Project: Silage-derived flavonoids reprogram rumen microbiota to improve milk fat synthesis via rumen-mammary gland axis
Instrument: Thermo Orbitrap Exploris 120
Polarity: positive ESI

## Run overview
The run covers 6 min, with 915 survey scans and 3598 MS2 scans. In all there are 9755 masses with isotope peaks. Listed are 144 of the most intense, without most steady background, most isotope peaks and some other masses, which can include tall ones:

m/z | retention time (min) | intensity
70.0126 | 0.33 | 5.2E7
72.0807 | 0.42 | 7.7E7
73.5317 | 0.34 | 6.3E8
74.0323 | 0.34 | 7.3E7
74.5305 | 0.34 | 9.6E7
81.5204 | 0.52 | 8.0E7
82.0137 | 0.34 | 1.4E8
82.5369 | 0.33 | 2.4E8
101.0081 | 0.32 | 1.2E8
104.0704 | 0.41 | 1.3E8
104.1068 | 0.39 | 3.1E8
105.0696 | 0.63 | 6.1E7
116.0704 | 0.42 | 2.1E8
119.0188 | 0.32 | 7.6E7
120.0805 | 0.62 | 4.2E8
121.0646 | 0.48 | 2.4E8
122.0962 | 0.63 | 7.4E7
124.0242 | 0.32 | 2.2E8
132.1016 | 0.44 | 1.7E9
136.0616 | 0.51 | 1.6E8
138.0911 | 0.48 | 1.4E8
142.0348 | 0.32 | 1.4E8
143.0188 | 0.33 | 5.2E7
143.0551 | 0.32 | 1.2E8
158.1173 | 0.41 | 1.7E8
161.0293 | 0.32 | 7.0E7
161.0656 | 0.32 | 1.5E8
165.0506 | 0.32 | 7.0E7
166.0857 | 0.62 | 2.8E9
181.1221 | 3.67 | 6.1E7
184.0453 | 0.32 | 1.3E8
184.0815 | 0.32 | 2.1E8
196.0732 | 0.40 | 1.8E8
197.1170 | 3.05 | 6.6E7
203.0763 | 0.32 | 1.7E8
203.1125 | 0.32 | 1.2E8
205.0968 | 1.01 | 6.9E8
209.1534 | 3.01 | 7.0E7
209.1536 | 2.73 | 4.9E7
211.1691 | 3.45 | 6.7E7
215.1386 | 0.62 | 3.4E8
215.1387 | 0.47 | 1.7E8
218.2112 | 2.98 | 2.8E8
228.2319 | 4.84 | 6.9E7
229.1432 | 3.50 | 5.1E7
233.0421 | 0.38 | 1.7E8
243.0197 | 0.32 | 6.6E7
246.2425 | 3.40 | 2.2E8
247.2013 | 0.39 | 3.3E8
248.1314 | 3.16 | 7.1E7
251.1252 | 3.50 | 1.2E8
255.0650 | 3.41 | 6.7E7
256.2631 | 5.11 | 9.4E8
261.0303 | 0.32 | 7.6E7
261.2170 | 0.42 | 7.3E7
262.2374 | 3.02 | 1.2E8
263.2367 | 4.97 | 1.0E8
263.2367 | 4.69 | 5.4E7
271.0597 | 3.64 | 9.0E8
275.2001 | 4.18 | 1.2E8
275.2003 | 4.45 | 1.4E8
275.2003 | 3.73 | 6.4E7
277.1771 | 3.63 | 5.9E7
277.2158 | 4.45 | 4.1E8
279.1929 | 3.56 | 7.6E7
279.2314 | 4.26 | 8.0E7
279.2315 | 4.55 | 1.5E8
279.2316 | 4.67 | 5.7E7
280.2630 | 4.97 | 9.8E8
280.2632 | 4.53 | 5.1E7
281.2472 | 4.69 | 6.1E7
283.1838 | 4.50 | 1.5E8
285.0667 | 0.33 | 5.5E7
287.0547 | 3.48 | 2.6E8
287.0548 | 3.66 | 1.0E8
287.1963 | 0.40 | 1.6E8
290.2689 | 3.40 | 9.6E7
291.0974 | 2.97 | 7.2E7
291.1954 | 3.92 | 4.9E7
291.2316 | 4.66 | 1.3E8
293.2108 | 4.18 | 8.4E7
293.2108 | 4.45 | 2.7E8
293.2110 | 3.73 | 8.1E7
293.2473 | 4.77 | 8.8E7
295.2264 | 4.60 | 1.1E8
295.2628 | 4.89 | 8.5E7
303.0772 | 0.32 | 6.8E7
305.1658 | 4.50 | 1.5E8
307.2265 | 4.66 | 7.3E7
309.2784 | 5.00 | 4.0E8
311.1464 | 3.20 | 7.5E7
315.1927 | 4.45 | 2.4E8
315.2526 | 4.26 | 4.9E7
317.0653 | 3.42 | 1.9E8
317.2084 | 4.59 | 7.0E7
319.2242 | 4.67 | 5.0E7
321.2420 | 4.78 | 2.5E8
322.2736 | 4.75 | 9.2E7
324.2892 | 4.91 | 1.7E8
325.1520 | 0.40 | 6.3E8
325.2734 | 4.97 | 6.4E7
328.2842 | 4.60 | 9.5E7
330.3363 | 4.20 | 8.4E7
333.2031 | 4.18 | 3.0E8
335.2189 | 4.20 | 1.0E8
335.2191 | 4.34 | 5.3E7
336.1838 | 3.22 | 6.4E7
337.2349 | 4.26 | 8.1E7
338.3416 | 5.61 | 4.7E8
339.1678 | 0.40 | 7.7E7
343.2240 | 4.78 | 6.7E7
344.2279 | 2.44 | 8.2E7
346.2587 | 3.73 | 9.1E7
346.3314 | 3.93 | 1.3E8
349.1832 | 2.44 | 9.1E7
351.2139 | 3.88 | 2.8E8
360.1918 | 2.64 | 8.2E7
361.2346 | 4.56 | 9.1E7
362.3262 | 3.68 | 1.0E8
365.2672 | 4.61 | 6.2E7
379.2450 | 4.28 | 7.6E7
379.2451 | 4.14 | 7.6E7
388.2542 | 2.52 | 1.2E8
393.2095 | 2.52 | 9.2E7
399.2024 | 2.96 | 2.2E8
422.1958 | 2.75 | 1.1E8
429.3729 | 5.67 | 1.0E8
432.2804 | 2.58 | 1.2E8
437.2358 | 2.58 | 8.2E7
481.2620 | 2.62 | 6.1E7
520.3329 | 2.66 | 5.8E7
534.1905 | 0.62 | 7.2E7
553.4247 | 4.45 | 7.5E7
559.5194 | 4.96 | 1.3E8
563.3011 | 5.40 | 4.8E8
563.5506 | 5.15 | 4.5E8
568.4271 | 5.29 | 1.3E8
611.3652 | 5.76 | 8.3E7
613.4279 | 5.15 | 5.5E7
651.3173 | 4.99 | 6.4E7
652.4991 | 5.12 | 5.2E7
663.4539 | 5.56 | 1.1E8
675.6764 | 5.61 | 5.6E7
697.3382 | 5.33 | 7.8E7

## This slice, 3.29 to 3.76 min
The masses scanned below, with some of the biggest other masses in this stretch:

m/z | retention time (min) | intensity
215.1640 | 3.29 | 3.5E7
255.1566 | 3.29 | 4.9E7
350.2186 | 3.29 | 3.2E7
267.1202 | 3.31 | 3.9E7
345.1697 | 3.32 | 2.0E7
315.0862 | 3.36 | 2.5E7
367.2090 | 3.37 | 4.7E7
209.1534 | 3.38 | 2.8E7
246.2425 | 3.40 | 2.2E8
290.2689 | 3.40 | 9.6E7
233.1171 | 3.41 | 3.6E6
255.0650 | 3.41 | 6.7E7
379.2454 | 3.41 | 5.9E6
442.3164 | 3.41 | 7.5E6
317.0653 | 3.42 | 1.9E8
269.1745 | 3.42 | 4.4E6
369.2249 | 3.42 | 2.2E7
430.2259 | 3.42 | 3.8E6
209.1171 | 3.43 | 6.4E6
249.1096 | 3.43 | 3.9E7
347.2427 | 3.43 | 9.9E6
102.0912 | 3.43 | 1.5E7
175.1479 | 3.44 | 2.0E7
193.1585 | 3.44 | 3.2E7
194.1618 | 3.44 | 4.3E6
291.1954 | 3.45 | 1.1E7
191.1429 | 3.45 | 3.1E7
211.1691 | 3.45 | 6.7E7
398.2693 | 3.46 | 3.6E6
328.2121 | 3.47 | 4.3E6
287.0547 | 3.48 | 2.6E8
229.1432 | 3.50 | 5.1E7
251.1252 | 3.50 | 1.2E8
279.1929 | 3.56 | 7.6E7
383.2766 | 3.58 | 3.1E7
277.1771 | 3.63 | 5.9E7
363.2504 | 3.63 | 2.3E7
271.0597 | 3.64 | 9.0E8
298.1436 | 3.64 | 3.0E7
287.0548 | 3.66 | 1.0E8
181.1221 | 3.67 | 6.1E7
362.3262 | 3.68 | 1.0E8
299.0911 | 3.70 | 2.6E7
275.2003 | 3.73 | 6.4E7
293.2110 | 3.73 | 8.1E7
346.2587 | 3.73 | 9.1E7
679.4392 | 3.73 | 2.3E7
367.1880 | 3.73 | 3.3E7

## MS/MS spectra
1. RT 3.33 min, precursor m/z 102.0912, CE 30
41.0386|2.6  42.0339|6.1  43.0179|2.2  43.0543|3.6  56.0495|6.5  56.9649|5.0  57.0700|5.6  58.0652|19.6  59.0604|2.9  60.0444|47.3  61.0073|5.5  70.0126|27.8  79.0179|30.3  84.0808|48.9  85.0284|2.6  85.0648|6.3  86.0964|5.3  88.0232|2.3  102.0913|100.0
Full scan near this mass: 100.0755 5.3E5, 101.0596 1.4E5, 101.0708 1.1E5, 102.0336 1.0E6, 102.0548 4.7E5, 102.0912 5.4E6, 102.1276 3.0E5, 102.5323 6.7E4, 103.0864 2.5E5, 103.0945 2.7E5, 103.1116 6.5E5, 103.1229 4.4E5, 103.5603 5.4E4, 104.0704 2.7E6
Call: The ion is C5H12NO+.
Annotated peaks: 41.0386: C3H5+ (C2H7NO lost); 42.0339: C2H4N+ (C3H8O lost); 43.0179: C2H3O+ (C3H9N lost); 43.0543: C3H7+ (C2H5NO lost); 56.0495: C3H6N+ (C2H6O lost); 57.0700: C4H9+ (CH3NO lost); 58.0652: C3H8N+ (C2H4O lost); 60.0444: C2H6NO+ (C3H6 lost); 84.0808: C5H10N+ (H2O lost); 85.0648: C5H9O+ (NH3 lost); 102.0913: C5H12NO+ precursor

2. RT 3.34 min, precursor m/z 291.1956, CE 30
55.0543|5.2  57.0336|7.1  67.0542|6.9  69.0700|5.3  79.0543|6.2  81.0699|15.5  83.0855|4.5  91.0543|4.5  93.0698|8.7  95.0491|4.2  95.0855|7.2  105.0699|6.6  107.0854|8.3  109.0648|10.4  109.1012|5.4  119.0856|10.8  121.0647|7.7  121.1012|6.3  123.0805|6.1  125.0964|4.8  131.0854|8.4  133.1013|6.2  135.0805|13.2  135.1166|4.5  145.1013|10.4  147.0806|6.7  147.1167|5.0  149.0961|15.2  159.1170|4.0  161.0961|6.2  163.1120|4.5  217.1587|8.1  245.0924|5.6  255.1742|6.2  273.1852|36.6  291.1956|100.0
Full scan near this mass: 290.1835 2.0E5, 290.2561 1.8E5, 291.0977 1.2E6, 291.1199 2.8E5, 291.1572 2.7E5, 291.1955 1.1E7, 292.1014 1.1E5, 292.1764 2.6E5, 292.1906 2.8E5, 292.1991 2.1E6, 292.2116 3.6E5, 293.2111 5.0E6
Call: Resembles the [M+H-2H2O]+ spectrum of FA 18:2;O3 (m/z 293.2111); the precursor differs by -H2. (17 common, 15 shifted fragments) Ion formula C18H27O3+. The formula is firmer than the structure.
Annotated peaks: 55.0543: C4H7+; 67.0542: C5H7+; 69.0700: C5H9+; 79.0543: C6H7+; 81.0699: C6H9+; 83.0855: C6H11+; 91.0543: C7H7+; 93.0698: C7H9+; 95.0491: C6H7O+; 95.0855: C7H11+; 105.0699: C8H9+; 107.0854: C8H11+; 109.0648: C7H9O+; 109.1012: C8H13+; 119.0856: C9H11+; 121.0647: C8H9O+; 121.1012: C9H13+; 123.0805: C8H11O+; 125.0964: C8H13O+; 131.0854: C10H11+; 133.1013: C10H13+; 135.0805: C9H11O+; 135.1166: C10H15+; 145.1013: C11H13+; 147.0806: C10H11O+; 147.1167: C11H15+; 149.0961: C10H13O+; 159.1170: C12H15+; 161.0961: C11H13O+; 163.1120: C11H15O+; 255.1742: C18H23O+ (2 H2O lost); 273.1852: C18H25O2+ (H2O lost); 291.1956: C18H27O3+ precursor

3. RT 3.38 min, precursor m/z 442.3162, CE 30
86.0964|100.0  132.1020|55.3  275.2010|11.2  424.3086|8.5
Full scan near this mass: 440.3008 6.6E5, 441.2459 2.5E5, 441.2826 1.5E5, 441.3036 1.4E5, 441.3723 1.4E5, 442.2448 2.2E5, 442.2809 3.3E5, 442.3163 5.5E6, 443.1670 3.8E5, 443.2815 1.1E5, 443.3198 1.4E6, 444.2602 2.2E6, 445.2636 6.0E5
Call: Likely formula C24H43NO6 ([M+H]+, ion C24H44NO6+).
Annotated peaks: 86.0964: C5H12N+; 132.1020: C6H14NO2+

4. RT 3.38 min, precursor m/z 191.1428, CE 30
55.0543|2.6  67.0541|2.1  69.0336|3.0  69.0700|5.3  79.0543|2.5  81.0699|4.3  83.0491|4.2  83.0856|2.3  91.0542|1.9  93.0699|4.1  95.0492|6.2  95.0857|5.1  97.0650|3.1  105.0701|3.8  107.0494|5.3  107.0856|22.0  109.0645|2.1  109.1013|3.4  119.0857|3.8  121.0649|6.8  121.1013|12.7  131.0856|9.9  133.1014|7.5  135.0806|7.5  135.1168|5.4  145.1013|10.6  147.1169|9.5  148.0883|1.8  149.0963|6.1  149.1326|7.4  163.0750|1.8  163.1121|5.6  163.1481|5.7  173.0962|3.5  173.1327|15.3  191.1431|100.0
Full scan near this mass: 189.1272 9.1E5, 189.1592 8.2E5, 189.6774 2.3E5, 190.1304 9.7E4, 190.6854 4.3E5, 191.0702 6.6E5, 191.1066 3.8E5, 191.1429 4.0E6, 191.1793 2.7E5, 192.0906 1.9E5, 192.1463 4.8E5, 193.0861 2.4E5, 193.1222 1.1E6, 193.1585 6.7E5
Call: Level 3: related to the [M+H-2H2O]+ ion of Dihydrojasmonic Acid, CCCCCC1C(=O)CCC1CC(=O)O, with +CH2 (+14.0157 Da). (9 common, 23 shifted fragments) That gives C13H19O+. Suggests one more CH2 (methylated form or homolog). The formula is firmer than the structure.
Annotated peaks: 55.0543: C4H7+; 67.0541: C5H7+; 69.0336: C4H5O+; 69.0700: C5H9+; 79.0543: C6H7+; 81.0699: C6H9+; 83.0491: C5H7O+; 83.0856: C6H11+; 91.0542: C7H7+; 93.0699: C7H9+ (C6H10O lost); 95.0492: C6H7O+ (C7H12 lost); 95.0857: C7H11+ (C6H8O lost); 97.0650: C6H9O+ (C7H10 lost); 105.0701: C8H9+ (C5H10O lost); 107.0494: C7H7O+ (C6H12 lost); 107.0856: C8H11+ (C5H8O lost); 109.0645: C7H9O+ (C6H10 lost); 109.1013: C8H13+ (C5H6O lost); 119.0857: C9H11+ (C4H8O lost); 121.0649: C8H9O+ (C5H10 lost); 121.1013: C9H13+ (C4H6O lost); 131.0856: C10H11+ (C3H8O lost); 133.1014: C10H13+ (C3H6O lost); 135.0806: C9H11O+ (C4H8 lost); 135.1168: C10H15+ (C3H4O lost); 145.1013: C11H13+ (C2H6O lost); 147.1169: C11H15+ (C2H4O lost); 149.0963: C10H13O+ (C3H6 lost); 149.1326: C11H17+ (C2H2O lost); 163.1121: C11H15O+ (C2H4 lost); 163.1481: C12H19+ (CO lost); 173.1327: C13H17+ (H2O lost); 191.1431: C13H19O+ precursor

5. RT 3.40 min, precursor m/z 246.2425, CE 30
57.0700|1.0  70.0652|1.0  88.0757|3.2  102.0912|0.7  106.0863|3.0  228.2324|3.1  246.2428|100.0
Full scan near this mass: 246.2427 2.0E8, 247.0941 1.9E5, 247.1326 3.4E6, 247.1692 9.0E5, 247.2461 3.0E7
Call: The ion is C14H32NO2+.
Annotated peaks: 57.0700: C4H9+; 228.2324: C14H30NO+ (H2O lost); 246.2428: C14H32NO2+ precursor

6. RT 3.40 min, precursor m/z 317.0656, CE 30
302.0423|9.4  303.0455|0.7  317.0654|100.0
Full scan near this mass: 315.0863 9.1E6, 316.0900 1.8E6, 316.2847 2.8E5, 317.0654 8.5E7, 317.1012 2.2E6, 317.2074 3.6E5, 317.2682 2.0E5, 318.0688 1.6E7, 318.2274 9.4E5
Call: The ion is C16H13O7+.
Annotated peaks: 302.0423: C15H10O7+•; 317.0654: C16H13O7+ precursor

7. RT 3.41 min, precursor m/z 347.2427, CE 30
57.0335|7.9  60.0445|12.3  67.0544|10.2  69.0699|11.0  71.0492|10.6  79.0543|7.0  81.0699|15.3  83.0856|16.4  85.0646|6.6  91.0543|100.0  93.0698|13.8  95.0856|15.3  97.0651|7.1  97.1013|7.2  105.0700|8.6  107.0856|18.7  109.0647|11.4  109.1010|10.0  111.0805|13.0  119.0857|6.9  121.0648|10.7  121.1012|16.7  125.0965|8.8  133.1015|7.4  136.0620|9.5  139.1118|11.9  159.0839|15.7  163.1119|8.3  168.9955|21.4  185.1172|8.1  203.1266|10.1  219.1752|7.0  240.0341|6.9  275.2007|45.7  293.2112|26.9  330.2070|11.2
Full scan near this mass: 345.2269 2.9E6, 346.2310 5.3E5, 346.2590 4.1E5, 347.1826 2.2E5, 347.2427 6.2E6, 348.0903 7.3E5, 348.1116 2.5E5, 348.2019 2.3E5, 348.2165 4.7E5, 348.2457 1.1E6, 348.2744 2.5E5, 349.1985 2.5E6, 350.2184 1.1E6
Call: Likely formula C18H34O6 ([M+H]+, ion C18H35O6+).
Annotated peaks: 57.0335: C3H5O+; 67.0544: C5H7+; 69.0699: C5H9+; 71.0492: C4H7O+; 79.0543: C6H7+; 81.0699: C6H9+; 83.0856: C6H11+; 85.0646: C5H9O+; 91.0543: C7H7+; 93.0698: C7H9+; 95.0856: C7H11+; 97.0651: C6H9O+; 97.1013: C7H13+; 105.0700: C8H9+; 107.0856: C8H11+; 109.0647: C7H9O+; 109.1010: C8H13+; 111.0805: C7H11O+; 119.0857: C9H11+; 121.0648: C8H9O+; 121.1012: C9H13+; 125.0965: C8H13O+; 133.1015: C10H13+; 139.1118: C9H15O+; 163.1119: C11H15O+; 185.1172: C10H17O3+; 219.1752: C15H23O+; 275.2007: C18H27O2+; 293.2112: C18H29O3+ (3 H2O lost)

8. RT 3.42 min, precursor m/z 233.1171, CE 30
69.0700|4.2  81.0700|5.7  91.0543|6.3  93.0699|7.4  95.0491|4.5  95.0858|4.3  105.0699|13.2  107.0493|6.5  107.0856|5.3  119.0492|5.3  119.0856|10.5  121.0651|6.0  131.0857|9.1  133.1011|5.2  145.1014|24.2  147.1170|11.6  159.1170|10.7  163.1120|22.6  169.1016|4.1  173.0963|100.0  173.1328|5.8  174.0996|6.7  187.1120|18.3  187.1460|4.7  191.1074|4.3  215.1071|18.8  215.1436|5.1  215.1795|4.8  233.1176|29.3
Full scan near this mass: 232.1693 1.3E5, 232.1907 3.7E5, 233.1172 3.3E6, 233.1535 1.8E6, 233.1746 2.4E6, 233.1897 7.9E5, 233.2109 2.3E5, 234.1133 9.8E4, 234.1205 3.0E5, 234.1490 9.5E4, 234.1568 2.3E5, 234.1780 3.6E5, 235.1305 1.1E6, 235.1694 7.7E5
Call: The ion is C14H17O3+.
Annotated peaks: 69.0700: C5H9+; 81.0700: C6H9+; 91.0543: C7H7+; 93.0699: C7H9+; 95.0491: C6H7O+; 95.0858: C7H11+; 105.0699: C8H9+; 107.0493: C7H7O+; 107.0856: C8H11+; 119.0492: C8H7O+; 119.0856: C9H11+; 121.0651: C8H9O+; 131.0857: C10H11+; 133.1011: C10H13+; 145.1014: C11H13+ (C3H4O3 lost); 147.1170: C11H15+ (C3H2O3 lost); 159.1170: C12H15+ (C2H2O3 lost); 163.1120: C11H15O+ (C3H2O2 lost); 169.1016: C13H13+ (CH2O2 + H2O lost); 173.0963: C12H13O+ (C2H4O2 lost); 187.1120: C13H15O+ (CH2O2 lost); 191.1074: C12H15O2+ (C2H2O lost); 215.1071: C14H15O2+ (H2O lost); 233.1176: C14H17O3+ precursor

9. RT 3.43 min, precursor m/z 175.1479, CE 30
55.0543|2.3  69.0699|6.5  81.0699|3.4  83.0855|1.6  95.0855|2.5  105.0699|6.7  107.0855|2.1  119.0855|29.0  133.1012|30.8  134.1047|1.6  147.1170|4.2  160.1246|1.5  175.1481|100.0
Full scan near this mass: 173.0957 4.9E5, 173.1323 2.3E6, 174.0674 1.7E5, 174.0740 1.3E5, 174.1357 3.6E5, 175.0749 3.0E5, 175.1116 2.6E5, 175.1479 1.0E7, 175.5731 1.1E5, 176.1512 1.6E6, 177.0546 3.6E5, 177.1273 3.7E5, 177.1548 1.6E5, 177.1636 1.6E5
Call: The ion is C13H19+.
Candidates for C13H20O [M+H-H2O]+, with the chance of each: 2,5,5-trimethyl-1,3,6,7-tetrahydronaphthalen-2-ol, CC1(O)CC=C2C(=CCCC2(C)C)C1 (0.12); CC1=CC2=CC(O)CC(C)(C)C2CC1 (in silico) (0.03); none of these (0.85)
Annotated peaks: 55.0543: C4H7+; 69.0699: C5H9+; 81.0699: C6H9+ (C7H10 lost); 83.0855: C6H11+ (C7H8 lost); 95.0855: C7H11+ (C6H8 lost); 105.0699: C8H9+ (C5H10 lost); 107.0855: C8H11+ (C5H8 lost); 119.0855: C9H11+ (C4H8 lost); 133.1012: C10H13+ (C3H6 lost); 147.1170: C11H15+ (C2H4 lost); 175.1481: C13H19+ precursor

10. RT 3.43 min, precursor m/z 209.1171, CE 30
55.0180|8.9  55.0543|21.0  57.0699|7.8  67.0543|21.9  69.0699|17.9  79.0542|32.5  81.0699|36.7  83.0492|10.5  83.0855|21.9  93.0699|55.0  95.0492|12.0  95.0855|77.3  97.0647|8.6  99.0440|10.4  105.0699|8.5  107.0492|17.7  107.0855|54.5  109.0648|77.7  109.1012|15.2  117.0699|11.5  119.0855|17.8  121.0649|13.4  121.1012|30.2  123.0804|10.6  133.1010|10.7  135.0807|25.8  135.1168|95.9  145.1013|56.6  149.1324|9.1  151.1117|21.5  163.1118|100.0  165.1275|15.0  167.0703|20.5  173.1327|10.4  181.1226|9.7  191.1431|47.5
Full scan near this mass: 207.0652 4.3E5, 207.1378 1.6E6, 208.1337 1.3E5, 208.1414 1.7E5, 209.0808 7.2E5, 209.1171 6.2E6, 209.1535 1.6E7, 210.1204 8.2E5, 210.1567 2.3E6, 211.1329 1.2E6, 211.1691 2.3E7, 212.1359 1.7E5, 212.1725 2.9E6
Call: The ion is C12H17O3+.
Annotated peaks: 55.0180: C3H3O+; 55.0543: C4H7+; 57.0699: C4H9+; 67.0543: C5H7+; 69.0699: C5H9+; 79.0542: C6H7+; 81.0699: C6H9+; 83.0492: C5H7O+; 83.0855: C6H11+; 93.0699: C7H9+; 95.0492: C6H7O+; 95.0855: C7H11+; 97.0647: C6H9O+; 99.0440: C5H7O2+; 105.0699: C8H9+; 107.0492: C7H7O+; 107.0855: C8H11+; 109.0648: C7H9O+; 109.1012: C8H13+; 117.0699: C9H9+ (C3H8O3 lost); 119.0855: C9H11+ (C3H6O3 lost); 121.0649: C8H9O+ (C4H8O2 lost); 121.1012: C9H13+ (C3H4O3 lost); 123.0804: C8H11O+ (C4H6O2 lost); 133.1010: C10H13+ (C2H4O3 lost); 135.0807: C9H11O+ (C3H6O2 lost); 135.1168: C10H15+ (C2H2O3 lost); 145.1013: C11H13+ (CH2O2 + H2O lost); 151.1117: C10H15O+ (C2H2O2 lost); 163.1118: C11H15O+ (CH2O2 lost); 165.1275: C11H17O+ (CO2 lost); 167.0703: C9H11O3+ (C3H6 lost); 181.1226: C11H17O2+ (CO lost)

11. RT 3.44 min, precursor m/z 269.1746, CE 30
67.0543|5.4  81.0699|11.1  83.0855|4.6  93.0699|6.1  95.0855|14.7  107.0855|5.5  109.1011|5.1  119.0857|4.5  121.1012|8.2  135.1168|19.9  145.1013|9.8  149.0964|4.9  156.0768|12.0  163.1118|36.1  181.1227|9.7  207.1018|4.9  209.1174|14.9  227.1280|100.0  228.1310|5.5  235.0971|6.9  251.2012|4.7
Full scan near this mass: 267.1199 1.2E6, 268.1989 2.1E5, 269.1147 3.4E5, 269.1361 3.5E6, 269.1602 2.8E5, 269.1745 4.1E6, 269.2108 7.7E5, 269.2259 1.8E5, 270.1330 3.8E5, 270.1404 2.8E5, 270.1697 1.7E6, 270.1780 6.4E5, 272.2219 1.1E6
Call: The ion is C15H25O4+.
Annotated peaks: 67.0543: C5H7+; 81.0699: C6H9+; 83.0855: C6H11+; 93.0699: C7H9+; 95.0855: C7H11+; 107.0855: C8H11+; 109.1011: C8H13+; 119.0857: C9H11+; 121.1012: C9H13+; 135.1168: C10H15+; 145.1013: C11H13+; 149.0964: C10H13O+; 163.1118: C11H15O+; 181.1227: C11H17O2+ (C4H8O2 lost); 207.1018: C12H15O3+; 209.1174: C12H17O3+ (C3H8O lost); 227.1280: C12H19O4+ (C3H6 lost)

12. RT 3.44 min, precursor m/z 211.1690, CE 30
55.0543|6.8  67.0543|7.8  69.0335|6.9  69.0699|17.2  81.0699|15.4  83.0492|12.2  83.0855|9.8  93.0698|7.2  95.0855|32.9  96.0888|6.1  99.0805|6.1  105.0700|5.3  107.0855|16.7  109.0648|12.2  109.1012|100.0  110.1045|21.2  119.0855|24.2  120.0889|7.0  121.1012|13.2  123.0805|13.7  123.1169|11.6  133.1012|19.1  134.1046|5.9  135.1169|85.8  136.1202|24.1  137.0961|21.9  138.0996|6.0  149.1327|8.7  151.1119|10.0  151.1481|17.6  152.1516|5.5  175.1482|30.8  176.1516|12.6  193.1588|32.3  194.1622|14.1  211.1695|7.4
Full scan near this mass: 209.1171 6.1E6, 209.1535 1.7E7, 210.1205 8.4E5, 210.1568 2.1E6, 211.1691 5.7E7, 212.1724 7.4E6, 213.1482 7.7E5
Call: The ion is C13H23O2+.
Annotated peaks: 55.0543: C4H7+; 67.0543: C5H7+; 69.0335: C4H5O+; 69.0699: C5H9+; 81.0699: C6H9+; 83.0492: C5H7O+; 83.0855: C6H11+; 93.0698: C7H9+; 95.0855: C7H11+; 99.0805: C6H11O+; 105.0700: C8H9+; 107.0855: C8H11+; 109.0648: C7H9O+; 109.1012: C8H13+; 121.1012: C9H13+ (C4H10O2 lost); 123.0805: C8H11O+ (C5H12O lost); 123.1169: C9H15+ (C4H8O2 lost); 133.1012: C10H13+; 135.1169: C10H15+ (C3H8O2 lost); 137.0961: C9H13O+ (C4H10O lost); 149.1327: C11H17+ (C2H6O2 lost); 151.1119: C10H15O+ (C3H8O lost); 151.1481: C11H19+ (C2H4O2 lost); 175.1482: C13H19+ (2 H2O lost); 193.1588: C13H21O+ (H2O lost); 211.1695: C13H23O2+ precursor

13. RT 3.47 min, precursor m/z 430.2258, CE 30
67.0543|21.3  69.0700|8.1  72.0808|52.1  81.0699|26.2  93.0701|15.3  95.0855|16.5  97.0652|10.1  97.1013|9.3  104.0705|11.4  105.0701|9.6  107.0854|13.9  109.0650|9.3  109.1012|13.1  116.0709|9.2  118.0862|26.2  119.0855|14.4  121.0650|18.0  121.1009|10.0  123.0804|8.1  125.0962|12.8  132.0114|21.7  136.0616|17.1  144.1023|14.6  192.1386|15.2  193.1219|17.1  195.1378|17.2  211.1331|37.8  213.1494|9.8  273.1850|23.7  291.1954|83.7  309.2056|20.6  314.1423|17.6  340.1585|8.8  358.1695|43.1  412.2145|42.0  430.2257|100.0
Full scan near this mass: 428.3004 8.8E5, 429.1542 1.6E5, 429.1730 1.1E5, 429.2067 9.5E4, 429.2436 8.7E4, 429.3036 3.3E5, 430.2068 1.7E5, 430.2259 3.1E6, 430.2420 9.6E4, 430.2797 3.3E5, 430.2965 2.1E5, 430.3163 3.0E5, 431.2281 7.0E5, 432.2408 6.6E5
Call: The ion is best explained as C21H36NO6S+.
Annotated peaks: 67.0543: C5H7+; 69.0700: C5H9+; 72.0808: C4H10N+; 81.0699: C6H9+; 93.0701: C7H9+; 95.0855: C7H11+; 97.0652: C6H9O+; 97.1013: C7H13+; 104.0705: C4H10NO2+; 105.0701: C8H9+; 107.0854: C8H11+; 109.0650: C7H9O+; 109.1012: C8H13+; 116.0709: C5H10NO2+; 118.0862: C5H12NO2+; 119.0855: C9H11+; 121.0650: C8H9O+; 121.1009: C9H13+; 123.0804: C8H11O+; 125.0962: C8H13O+; 132.0114: C4H6NO2S+; 144.1023: C7H14NO2+; 192.1386: C12H18NO+; 193.1219: C12H17O2+; 195.1378: C12H19O2+; 211.1331: C12H19O3+; 213.1494: C12H21O3+; 273.1850: C18H25O2+; 291.1954: C18H27O3+; 309.2056: C18H29O4+; 314.1423: C15H24NO4S+; 340.1585: C17H26NO4S+ (C4H10O2 lost); 358.1695: C17H28NO5S+ (C4H8O lost); 412.2145: C21H34NO5S+ (H2O lost); 430.2257: C21H36NO6S+ precursor

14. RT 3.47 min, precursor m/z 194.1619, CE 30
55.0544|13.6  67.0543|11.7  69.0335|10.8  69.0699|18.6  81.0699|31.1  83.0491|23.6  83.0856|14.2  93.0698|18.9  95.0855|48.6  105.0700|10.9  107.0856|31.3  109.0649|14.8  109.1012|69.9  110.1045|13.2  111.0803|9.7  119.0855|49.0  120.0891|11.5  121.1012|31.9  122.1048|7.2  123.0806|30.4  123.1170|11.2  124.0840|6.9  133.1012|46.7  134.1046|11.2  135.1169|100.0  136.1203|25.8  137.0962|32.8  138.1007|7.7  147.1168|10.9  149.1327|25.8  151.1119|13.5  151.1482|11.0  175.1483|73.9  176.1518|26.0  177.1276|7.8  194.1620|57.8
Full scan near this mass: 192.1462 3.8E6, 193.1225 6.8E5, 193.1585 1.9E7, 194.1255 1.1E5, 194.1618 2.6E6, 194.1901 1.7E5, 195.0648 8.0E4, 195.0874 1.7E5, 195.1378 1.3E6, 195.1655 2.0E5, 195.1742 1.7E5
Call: The ion is C13H21O+. What was isolated is the M+1 isotope of that ion.

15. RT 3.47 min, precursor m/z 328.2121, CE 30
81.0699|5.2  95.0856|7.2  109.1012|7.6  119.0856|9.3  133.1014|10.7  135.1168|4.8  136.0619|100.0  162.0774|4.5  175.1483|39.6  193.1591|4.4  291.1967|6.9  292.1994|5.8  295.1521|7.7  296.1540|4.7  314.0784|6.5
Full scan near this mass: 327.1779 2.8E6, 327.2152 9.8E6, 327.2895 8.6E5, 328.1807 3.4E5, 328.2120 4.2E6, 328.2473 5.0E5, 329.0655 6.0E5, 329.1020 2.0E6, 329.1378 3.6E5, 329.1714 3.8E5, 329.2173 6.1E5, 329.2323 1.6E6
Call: Ion formula probably C17H30NO5+. The call may need more than this one scan.

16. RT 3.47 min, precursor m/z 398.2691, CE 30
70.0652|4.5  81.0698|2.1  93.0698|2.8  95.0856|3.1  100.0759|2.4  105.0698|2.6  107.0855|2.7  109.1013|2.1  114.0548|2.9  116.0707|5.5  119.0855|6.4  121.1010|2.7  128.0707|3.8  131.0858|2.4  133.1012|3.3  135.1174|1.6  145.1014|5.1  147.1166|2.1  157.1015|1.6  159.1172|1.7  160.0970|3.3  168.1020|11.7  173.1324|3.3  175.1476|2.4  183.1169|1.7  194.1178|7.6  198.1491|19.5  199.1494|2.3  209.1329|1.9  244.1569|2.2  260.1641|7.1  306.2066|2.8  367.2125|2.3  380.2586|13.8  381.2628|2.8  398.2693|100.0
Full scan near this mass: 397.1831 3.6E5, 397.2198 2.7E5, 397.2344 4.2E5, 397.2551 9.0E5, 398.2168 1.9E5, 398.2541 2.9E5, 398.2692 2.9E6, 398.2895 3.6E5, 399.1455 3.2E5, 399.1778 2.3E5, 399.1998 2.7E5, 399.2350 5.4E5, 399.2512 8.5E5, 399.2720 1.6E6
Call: The ion is C25H36NO3+.
Annotated peaks: 70.0652: C4H8N+; 81.0698: C6H9+; 93.0698: C7H9+; 95.0856: C7H11+; 100.0759: C5H10NO+; 105.0698: C8H9+; 107.0855: C8H11+; 109.1013: C8H13+; 114.0548: C5H8NO2+; 116.0707: C5H10NO2+; 119.0855: C9H11+; 121.1010: C9H13+; 128.0707: C6H10NO2+; 131.0858: C10H11+; 133.1012: C10H13+; 135.1174: C10H15+; 145.1014: C11H13+; 147.1166: C11H15+; 157.1015: C12H13+; 159.1172: C12H15+; 160.0970: C7H14NO3+; 168.1020: C9H14NO2+; 173.1324: C13H17+; 175.1476: C13H19+; 183.1169: C14H15+; 194.1178: C11H16NO2+; 198.1491: C11H20NO2+; 209.1329: C16H17+; 260.1641: C16H22NO2+; 306.2066: C18H28NO3+ (C7H8 lost); 380.2586: C25H34NO2+ (H2O lost); 398.2693: C25H36NO3+ precursor

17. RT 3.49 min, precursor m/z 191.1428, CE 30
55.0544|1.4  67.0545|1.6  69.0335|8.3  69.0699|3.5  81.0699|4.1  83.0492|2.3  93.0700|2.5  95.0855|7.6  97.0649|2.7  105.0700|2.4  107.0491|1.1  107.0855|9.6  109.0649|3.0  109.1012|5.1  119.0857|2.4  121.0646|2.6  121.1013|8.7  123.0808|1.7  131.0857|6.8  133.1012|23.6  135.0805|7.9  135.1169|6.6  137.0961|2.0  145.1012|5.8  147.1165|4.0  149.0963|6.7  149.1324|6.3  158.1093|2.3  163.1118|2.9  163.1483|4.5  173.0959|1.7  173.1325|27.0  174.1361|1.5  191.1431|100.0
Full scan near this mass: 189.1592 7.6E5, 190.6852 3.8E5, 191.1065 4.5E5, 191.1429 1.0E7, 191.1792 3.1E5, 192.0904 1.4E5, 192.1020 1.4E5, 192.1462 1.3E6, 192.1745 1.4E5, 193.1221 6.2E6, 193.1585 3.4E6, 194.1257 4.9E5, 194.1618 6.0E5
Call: The ion is C13H19O+.
Annotated peaks: 55.0544: C4H7+; 67.0545: C5H7+; 69.0335: C4H5O+; 69.0699: C5H9+; 81.0699: C6H9+; 83.0492: C5H7O+; 93.0700: C7H9+ (C6H10O lost); 95.0855: C7H11+ (C6H8O lost); 97.0649: C6H9O+ (C7H10 lost); 105.0700: C8H9+ (C5H10O lost); 107.0491: C7H7O+ (C6H12 lost); 107.0855: C8H11+ (C5H8O lost); 109.0649: C7H9O+ (C6H10 lost); 109.1012: C8H13+ (C5H6O lost); 119.0857: C9H11+ (C4H8O lost); 121.0646: C8H9O+ (C5H10 lost); 121.1013: C9H13+ (C4H6O lost); 123.0808: C8H11O+ (C5H8 lost); 131.0857: C10H11+ (C3H8O lost); 133.1012: C10H13+ (C3H6O lost); 135.0805: C9H11O+ (C4H8 lost); 135.1169: C10H15+ (C3H4O lost); 137.0961: C9H13O+ (C4H6 lost); 145.1012: C11H13+ (C2H6O lost); 147.1165: C11H15+ (C2H4O lost); 149.0963: C10H13O+ (C3H6 lost); 149.1324: C11H17+ (C2H2O lost); 163.1118: C11H15O+ (C2H4 lost); 163.1483: C12H19+ (CO lost); 173.1325: C13H17+ (H2O lost); 191.1431: C13H19O+ precursor

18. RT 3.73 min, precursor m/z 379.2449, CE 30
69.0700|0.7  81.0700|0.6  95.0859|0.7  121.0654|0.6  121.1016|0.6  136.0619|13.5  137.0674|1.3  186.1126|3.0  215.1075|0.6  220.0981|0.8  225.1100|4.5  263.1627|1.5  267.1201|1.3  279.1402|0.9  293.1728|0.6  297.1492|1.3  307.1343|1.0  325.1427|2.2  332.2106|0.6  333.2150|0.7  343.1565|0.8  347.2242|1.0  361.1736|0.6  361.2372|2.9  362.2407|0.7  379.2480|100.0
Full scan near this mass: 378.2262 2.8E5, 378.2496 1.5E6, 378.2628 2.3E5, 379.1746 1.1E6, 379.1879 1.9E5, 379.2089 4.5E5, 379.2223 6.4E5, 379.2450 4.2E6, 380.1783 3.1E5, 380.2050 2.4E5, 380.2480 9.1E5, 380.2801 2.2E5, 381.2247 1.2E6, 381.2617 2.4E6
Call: Tentative formulas, best first: C18H31N6O3+ 0.66. If right, neutral C18H30N6O3, [M+H]+. If C18H31N6O3+: peaks explained: 293.1728 C13H21N6O2+, 267.1201 C10H15N6O3+, 225.1100 C8H13N6O2+, 215.1075 C14H15O2+, 186.1126 C9H16NO3+, 136.0619 C5H6N5+, 121.1016 C9H13+, 121.0654 C8H9O+, 95.0859 C7H11+, 81.0700 C6H9+, 69.0700 C5H9+. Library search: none.

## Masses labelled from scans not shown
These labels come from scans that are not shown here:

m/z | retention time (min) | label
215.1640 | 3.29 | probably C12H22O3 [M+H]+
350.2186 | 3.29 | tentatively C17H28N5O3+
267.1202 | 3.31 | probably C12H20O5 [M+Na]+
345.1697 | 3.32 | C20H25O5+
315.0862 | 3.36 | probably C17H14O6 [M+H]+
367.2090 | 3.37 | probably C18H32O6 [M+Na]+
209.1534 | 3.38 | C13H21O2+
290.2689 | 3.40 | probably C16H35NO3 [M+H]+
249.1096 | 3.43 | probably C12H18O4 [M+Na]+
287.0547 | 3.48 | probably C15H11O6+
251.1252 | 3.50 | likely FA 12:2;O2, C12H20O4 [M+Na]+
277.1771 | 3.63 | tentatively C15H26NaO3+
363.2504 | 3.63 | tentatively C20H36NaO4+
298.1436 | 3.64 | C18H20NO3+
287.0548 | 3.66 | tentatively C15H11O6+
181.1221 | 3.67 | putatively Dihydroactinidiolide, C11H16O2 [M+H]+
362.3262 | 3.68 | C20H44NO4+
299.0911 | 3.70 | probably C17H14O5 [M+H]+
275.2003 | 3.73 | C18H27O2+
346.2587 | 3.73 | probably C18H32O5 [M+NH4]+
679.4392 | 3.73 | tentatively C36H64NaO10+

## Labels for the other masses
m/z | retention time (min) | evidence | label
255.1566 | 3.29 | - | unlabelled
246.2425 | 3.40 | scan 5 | C14H32NO2+
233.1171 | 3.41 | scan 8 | C14H17O3+
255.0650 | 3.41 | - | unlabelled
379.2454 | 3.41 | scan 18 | unlabelled
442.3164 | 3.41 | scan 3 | probably C24H43NO6 [M+H]+
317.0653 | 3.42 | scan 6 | C16H13O7+
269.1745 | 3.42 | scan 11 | C15H25O4+
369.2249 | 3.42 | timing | probably [M+Na]+ of the molecule that gives 347.2427 (C18H34O6)
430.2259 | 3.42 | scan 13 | C21H36NO6S+
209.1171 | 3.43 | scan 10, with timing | probably [M+H-H2O]+ of the molecule that gives 249.1096 (C12H18O4)
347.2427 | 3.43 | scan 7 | probably C18H34O6 [M+H]+
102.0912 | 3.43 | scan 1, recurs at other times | C5H12NO+ (perhaps background, or a peak's tail)
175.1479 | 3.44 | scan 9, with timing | probably [M+H-2H2O]+ of the molecule that gives 211.1691 (C13H22O2)
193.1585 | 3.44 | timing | probably [M+H-H2O]+ of the molecule that gives 211.1691 (C13H22O2)
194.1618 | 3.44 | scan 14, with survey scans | probably an isotope peak of 193.1585
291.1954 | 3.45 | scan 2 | C18H27O3+
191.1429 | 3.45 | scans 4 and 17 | C13H19O+
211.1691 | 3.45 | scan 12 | C13H23O2+, which with 193.1585 and 175.1479 fits [M+H]+ of C13H22O2
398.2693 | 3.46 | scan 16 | C25H36NO3+
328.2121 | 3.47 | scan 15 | tentatively C17H30NO5+
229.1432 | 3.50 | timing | probably [M+H]+ of the molecule that gives 251.1252 (likely FA 12:2;O2)
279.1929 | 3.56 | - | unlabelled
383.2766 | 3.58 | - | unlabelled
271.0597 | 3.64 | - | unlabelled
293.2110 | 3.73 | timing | probably [M+H-2H2O]+ of the molecule that gives 346.2587 (C18H32O5)
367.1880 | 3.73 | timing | probably [M+K]+ of the molecule that gives 346.2587 (C18H32O5)

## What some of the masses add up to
- At 3.43 min, 2 masses probably come from one molecule, C18H34O6: 347.2427 [M+H]+ and 369.2249 [M+Na]+.
- At 3.43 min, 2 masses probably come from one molecule, C12H18O4: 249.1096 [M+Na]+ and 209.1171 [M+H-H2O]+.
- At 3.45 min, 3 masses probably come from one molecule, C13H22O2: 211.1691 [M+H]+, 193.1585 [M+H-H2O]+ and 175.1479 [M+H-2H2O]+.
- At 3.50 min, 2 masses probably come from one molecule, likely FA 12:2;O2 (C12H20O4): 251.1252 [M+Na]+ and 229.1432 [M+H]+.
- At 3.73 min, 3 masses probably come from one molecule, C18H32O5: 346.2587 [M+NH4]+, 367.1880 [M+K]+ and 293.2110 [M+H-2H2O]+.